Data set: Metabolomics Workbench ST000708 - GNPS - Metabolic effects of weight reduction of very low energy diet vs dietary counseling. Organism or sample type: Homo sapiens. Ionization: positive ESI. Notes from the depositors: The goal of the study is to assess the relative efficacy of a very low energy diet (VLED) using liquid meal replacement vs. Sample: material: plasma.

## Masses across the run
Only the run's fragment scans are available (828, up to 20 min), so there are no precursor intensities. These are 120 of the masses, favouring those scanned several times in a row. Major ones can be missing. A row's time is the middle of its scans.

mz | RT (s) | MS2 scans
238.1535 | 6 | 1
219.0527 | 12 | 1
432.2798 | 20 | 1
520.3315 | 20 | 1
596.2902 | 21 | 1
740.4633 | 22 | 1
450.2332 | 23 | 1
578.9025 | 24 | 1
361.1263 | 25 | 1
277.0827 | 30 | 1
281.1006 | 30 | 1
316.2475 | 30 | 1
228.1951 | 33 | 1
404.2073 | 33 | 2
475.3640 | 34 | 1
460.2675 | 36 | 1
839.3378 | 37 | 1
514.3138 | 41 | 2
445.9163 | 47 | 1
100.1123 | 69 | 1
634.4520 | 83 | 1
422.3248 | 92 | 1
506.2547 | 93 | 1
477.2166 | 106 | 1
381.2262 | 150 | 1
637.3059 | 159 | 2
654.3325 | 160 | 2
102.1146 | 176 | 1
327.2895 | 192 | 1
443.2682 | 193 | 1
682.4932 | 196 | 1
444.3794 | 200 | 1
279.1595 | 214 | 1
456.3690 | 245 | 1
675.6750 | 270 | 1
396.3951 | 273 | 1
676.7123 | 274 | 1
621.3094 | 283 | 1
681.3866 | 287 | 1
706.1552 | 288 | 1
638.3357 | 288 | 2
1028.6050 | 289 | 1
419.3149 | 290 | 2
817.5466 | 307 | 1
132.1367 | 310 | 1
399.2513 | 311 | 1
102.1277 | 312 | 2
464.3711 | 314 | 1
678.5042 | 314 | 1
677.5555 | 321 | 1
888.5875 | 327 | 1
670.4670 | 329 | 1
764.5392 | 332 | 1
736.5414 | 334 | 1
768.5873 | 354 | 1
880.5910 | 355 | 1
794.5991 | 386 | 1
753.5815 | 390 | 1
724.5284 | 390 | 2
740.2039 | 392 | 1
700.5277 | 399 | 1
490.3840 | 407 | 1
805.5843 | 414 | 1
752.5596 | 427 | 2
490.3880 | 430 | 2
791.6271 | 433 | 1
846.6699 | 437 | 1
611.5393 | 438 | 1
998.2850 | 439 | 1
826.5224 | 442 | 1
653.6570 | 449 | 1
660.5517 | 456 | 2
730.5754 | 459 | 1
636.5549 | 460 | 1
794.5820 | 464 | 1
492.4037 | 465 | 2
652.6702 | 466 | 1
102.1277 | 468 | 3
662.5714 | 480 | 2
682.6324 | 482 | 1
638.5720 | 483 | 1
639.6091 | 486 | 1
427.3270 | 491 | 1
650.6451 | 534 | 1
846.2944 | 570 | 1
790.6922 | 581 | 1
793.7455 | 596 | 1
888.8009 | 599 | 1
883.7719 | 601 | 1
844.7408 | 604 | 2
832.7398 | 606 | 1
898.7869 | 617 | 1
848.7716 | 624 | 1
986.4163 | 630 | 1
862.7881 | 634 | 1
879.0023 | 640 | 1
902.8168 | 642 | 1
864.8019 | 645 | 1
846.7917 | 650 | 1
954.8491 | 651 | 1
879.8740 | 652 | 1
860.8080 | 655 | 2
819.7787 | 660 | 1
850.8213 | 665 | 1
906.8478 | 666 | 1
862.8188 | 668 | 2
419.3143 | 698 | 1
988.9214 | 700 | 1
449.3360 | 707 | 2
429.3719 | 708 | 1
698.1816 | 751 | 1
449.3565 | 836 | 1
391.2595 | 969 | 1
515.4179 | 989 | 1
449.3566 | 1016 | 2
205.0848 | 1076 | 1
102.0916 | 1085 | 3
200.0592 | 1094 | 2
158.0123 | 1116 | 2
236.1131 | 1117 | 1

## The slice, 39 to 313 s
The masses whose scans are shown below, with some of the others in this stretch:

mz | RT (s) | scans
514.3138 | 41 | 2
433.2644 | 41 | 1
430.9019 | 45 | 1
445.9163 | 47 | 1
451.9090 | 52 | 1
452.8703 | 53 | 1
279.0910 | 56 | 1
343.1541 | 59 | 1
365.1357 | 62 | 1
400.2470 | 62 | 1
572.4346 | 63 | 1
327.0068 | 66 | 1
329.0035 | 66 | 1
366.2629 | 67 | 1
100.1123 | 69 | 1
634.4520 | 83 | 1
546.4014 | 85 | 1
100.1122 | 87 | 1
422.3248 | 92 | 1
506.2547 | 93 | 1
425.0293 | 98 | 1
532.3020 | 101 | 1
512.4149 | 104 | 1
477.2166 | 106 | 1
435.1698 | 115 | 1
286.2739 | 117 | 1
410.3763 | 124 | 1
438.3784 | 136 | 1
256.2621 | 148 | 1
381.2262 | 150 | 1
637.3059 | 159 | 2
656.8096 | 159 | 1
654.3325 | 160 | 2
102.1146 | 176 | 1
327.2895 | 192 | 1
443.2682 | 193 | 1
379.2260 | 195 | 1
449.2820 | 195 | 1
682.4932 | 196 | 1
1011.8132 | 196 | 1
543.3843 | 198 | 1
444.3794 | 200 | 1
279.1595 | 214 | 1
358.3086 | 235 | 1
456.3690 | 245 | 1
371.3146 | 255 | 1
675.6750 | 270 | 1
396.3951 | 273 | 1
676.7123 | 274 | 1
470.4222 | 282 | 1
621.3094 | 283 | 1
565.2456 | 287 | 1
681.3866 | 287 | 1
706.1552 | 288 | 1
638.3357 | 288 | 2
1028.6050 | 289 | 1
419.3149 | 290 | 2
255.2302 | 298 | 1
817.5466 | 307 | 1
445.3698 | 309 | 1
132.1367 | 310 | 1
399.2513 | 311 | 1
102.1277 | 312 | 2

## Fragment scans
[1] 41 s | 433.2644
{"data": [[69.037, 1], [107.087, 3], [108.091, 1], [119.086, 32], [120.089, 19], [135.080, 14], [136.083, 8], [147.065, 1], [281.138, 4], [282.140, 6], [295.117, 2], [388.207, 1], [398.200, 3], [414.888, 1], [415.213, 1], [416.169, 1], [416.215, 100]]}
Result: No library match. No formula scored well. Fragments with one fitting formula: 135.080 C9H11O+, 119.086 C9H11+.

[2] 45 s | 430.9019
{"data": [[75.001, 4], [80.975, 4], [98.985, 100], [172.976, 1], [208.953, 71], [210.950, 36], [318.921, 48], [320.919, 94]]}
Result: Likely inorganic or metal-containing ion. (p = 0.80)

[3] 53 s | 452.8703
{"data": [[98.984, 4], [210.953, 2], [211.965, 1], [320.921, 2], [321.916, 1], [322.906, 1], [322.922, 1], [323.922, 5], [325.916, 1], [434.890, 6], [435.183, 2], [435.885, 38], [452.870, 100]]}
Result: Likely inorganic or metal-containing ion. (p = 0.80)

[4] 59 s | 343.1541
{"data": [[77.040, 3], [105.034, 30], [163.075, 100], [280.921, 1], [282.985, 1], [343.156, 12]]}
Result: Tentatively Di(propylene glycol) dibenzoate, CC(COCC(C)OC(=O)c1ccccc1)OC(=O)c1ccccc1 (C20H22O5, [M+H]+). (p = 0.69). Likely class: Benzene and substituted derivatives.
Assigned peaks: 105.034 = C7H5O+; 163.075 = C10H11O2+; 343.156 = C20H23O5+ (precursor)
Possible structures for C20H22O5 [M+H]+ (probability): Di(propylene glycol) dibenzoate, CC(COCC(C)OC(=O)c1ccccc1)OC(=O)c1ccccc1: 69%; 2-(2-benzoyloxypropoxy)propyl benzoate, CC(COC(=O)c1ccccc1)OCC(C)OC(=O)c1ccccc1: 9%; 3-(3-benzoyloxypropoxy)propyl benzoate, O=C(OCCCOCCCOC(=O)c1ccccc1)c1ccccc1: 8%; 2-(1-benzoyloxypropan-2-yloxy)propyl benzoate, CC(COC(=O)c1ccccc1)OC(C)COC(=O)c1ccccc1: 8%; other: 6%

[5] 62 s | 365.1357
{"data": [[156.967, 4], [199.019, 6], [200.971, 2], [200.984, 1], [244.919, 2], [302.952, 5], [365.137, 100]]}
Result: Comes out with scan 4, and together they fit one molecule, C20H22O5, as [M+H]+ there and [M+Na]+ here. So this ion is probably C20H22NaO5+.

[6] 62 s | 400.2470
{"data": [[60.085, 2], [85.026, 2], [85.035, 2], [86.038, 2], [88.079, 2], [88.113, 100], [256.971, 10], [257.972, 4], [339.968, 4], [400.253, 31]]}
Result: Likely formula C22H35NO4 ([M+Na]+, ion C22H35NNaO4+). Another ion of the same compound would help confirm this. (p = 0.71).
Assigned peaks: 88.113 = C5H14N+

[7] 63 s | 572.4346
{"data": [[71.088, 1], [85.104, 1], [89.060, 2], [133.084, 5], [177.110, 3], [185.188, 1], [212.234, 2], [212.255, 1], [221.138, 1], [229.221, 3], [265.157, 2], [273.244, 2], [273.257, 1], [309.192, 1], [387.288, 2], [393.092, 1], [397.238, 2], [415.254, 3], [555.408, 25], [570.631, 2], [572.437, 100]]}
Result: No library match. No formula scored well. Precursor loses NH3 to 555.408. Fragments with one fitting formula: 89.060 C4H9O2+.

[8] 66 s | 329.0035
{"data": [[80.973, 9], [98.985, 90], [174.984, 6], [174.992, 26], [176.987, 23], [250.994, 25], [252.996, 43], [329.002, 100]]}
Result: Likely formula C10H14N2O4S2 ([M+K]+, ion C10H14KN2O4S2+). (p = 0.91). Likely class: Benzene and substituted derivatives. A better scan would help confirm this.
Assigned peaks: 80.973 = C2H2KO+; 98.985 = C2H4KO2+; 329.002 = C10H14KN2O4S2+ (precursor)

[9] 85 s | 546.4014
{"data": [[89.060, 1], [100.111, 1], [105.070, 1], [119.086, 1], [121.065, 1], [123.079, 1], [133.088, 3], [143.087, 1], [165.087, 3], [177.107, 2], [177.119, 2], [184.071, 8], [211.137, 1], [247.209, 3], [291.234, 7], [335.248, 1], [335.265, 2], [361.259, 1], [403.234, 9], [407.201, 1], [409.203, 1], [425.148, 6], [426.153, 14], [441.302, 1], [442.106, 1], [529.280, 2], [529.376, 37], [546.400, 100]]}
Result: Ion formula C29H56NO8+; adduct and structure open. A better scan would help confirm this.

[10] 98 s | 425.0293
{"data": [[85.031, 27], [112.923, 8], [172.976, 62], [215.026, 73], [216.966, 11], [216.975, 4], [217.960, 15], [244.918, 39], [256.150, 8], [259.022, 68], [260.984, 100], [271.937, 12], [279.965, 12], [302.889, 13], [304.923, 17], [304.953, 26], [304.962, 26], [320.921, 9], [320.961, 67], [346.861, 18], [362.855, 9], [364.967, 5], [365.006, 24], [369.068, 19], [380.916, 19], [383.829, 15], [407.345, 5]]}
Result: Likely inorganic or metal-containing ion. (p = 0.65)

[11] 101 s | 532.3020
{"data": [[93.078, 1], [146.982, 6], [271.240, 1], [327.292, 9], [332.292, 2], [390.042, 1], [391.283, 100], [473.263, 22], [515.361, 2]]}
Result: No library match. Ranked ion formulas (unconfirmed): C24H48NNaO8P+ 0.25. Precursor loses C2H8NO4P to 391.283.

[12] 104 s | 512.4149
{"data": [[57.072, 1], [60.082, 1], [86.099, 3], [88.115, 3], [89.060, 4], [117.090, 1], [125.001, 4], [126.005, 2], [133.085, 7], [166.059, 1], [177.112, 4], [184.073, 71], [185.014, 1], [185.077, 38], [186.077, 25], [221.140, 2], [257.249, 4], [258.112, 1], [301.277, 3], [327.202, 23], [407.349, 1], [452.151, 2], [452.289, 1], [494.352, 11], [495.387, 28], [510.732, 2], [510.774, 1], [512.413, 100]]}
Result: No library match. No formula scored well. Precursor loses NH3 to 495.387. Fragments with one fitting formula: 89.060 C4H9O2+.

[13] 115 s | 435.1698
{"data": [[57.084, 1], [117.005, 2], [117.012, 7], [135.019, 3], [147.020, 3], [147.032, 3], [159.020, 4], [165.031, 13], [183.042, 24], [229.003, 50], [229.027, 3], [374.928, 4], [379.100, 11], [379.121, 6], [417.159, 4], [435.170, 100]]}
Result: Likely formula C19H32O7P2 ([M+H]+, ion C19H33O7P2+). (p = 0.91).
Assigned peaks: 135.019 = C4H8O3P+; 147.020 = C5H8O3P+; 159.020 = C6H8O3P+; 165.031 = C5H10O4P+; 229.003 = C5H11O6P2+; 417.159 = C19H31O6P2+; 435.170 = C19H33O7P2+ (precursor)
Possible structures for C19H32O7P2 [M+H]+ (probability): CC(C)(C)c1ccc(OP2OCC(CO)(COP(O)O)CO2)c(C(C)(C)C)c1 (in silico): 20%; other: 80%

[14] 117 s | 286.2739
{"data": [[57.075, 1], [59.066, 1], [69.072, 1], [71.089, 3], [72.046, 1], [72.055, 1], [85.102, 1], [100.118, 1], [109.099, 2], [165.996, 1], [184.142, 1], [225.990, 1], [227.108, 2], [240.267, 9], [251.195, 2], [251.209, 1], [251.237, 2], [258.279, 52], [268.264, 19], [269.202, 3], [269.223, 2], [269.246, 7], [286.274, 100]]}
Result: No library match. Ranked ion formulas (unconfirmed): C17H36NO2+ 0.92. The first would be C17H35NO2 as [M+H]+. Assuming C17H36NO2+: assigned ions: 269.246 C17H33O2+, 268.264 C17H34NO+, 258.279 C16H36NO+. Precursor loses NH3 to 269.246, CO to 258.279.

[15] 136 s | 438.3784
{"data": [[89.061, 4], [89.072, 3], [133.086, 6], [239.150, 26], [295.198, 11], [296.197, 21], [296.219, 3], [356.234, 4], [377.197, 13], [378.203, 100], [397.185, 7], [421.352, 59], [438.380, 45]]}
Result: Likely formula C23H48O6 ([M+NH4]+, ion C23H52NO6+).

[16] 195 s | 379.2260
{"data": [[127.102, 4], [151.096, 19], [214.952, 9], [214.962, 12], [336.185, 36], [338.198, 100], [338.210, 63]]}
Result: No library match. Ranked ion formulas (unconfirmed): C17H35N2O5S+ 0.19.

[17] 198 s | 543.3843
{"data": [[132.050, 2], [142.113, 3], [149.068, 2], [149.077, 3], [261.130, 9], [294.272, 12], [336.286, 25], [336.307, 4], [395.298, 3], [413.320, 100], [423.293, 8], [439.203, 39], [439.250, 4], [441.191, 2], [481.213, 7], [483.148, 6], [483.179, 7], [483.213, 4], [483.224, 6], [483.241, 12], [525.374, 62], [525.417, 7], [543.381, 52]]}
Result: Likely formula C29H54N2O5S ([M+H]+, ion C29H55N2O5S+). A better scan would help confirm this. (p = 0.85).
Assigned peaks: 261.130 = C16H21OS+; 413.320 = C23H45N2O2S+; 423.293 = C25H43O3S+; 525.374 = C29H53N2O4S+; 543.381 = C29H55N2O5S+ (precursor)
Possible structures for C29H54N2O5S [M+H]+ (probability): CCCCCCCCC=CCCCCCCCC(=O)SCCNC(=O)CCNC(=O)C(O)C(C)(C)CO (in silico): 14%; other: 86%

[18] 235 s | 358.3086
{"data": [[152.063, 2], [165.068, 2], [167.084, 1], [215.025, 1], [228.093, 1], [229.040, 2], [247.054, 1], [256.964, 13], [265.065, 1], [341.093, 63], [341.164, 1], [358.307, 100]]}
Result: Ion formula C22H41NNaO+; adduct and structure open. Another ion of the same compound would help confirm this.

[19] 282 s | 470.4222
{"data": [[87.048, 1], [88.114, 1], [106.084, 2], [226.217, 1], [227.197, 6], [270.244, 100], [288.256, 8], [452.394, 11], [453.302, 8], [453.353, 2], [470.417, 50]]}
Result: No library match. Ranked ion formulas (unconfirmed): C28H56NO4+ 0.54.

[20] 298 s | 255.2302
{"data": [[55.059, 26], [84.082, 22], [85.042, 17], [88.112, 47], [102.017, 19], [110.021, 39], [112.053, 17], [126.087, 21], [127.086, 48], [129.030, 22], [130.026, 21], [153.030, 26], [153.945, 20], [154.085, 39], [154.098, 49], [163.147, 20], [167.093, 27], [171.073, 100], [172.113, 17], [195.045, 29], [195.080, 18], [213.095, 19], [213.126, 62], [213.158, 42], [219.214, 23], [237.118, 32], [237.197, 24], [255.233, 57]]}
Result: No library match. No formula scored well.

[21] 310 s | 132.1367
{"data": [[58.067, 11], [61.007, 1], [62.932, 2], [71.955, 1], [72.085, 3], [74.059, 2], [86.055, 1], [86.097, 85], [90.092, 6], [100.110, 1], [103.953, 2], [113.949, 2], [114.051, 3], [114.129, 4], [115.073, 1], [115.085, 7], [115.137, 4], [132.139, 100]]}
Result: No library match. No formula scored well. Fragments with one fitting formula: 90.092 C4H12NO+, 86.097 C5H12N+.

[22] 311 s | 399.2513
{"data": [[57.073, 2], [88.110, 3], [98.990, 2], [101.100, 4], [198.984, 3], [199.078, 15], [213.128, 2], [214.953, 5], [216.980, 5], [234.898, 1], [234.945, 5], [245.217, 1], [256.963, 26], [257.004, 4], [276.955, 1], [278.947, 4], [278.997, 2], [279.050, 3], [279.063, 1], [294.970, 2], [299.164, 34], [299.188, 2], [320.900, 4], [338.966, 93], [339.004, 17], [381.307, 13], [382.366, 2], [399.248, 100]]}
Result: Tentative composition C18H40O7P+.

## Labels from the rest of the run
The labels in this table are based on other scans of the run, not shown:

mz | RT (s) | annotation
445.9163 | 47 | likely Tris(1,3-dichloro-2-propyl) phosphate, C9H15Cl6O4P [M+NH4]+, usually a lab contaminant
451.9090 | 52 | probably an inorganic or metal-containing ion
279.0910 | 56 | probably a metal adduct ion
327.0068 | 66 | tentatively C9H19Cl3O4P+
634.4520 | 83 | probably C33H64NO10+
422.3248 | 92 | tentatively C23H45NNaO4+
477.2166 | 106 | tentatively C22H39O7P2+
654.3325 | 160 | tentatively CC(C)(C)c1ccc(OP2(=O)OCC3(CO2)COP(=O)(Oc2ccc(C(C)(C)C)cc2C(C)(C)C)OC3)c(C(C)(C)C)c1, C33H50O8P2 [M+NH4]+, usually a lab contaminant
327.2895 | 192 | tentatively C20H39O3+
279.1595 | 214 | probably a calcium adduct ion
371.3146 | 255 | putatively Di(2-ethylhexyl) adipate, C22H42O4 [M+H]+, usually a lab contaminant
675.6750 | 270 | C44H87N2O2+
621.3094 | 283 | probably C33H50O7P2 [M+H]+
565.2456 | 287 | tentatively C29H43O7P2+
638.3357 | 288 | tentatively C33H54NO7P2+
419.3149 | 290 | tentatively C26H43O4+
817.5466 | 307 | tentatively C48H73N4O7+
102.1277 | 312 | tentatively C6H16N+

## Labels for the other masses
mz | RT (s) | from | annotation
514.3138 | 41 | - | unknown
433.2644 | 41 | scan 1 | unknown
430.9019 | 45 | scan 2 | probably an inorganic or metal-containing ion
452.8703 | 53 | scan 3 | probably an inorganic or metal-containing ion
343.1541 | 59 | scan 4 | tentatively Di(propylene glycol) dibenzoate, C20H22O5 [M+H]+, usually a lab contaminant
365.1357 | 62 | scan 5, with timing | probably [M+Na]+ of the molecule that gives 343.1541 (tentatively Di(propylene glycol) dibenzoate), usually a lab contaminant
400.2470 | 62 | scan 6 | probably C22H35NO4 [M+Na]+
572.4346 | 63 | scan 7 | unknown
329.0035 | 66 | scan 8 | probably C10H14N2O4S2 [M+K]+
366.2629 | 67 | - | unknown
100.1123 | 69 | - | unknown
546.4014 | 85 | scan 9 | probably C29H56NO8+
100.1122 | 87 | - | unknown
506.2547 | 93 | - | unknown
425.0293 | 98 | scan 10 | probably an inorganic or metal-containing ion
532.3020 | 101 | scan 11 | unknown
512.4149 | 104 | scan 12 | unknown
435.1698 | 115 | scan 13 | probably C19H32O7P2 [M+H]+
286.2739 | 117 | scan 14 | unknown
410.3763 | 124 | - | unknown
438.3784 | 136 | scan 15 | probably C23H48O6 [M+NH4]+
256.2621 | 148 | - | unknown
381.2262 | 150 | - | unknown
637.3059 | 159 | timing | probably [M+H]+ of the molecule that gives 654.3325 (C33H50O8P2), usually a lab contaminant
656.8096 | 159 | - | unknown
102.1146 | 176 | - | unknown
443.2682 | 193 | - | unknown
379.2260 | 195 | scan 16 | unknown
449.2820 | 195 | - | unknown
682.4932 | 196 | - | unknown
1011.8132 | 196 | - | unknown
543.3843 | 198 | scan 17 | probably C29H54N2O5S [M+H]+
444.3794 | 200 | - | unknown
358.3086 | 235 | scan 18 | probably C22H41NNaO+
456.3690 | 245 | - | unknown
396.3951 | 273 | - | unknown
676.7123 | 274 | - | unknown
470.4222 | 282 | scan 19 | unknown
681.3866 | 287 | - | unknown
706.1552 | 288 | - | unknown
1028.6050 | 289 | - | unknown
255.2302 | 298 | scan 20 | unknown
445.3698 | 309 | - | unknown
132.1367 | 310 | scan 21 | unknown
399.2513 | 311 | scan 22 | tentatively C18H40O7P+

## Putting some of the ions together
- At 59 s, 2 masses probably come from one molecule, tentatively Di(propylene glycol) dibenzoate (C20H22O5), usually a lab contaminant: 343.1541 [M+H]+ and 365.1357 [M+Na]+.
- At 160 s, 2 masses probably come from one molecule, tentatively CC(C)(C)c1ccc(OP2(=O)OCC3(CO2)COP(=O)(Oc2ccc(C(C)(C)C)cc2C(C)(C)C)OC3)c(C(C)(C)C)c1 (C33H50O8P2), usually a lab contaminant: 654.3325 [M+NH4]+ and 637.3059 [M+H]+.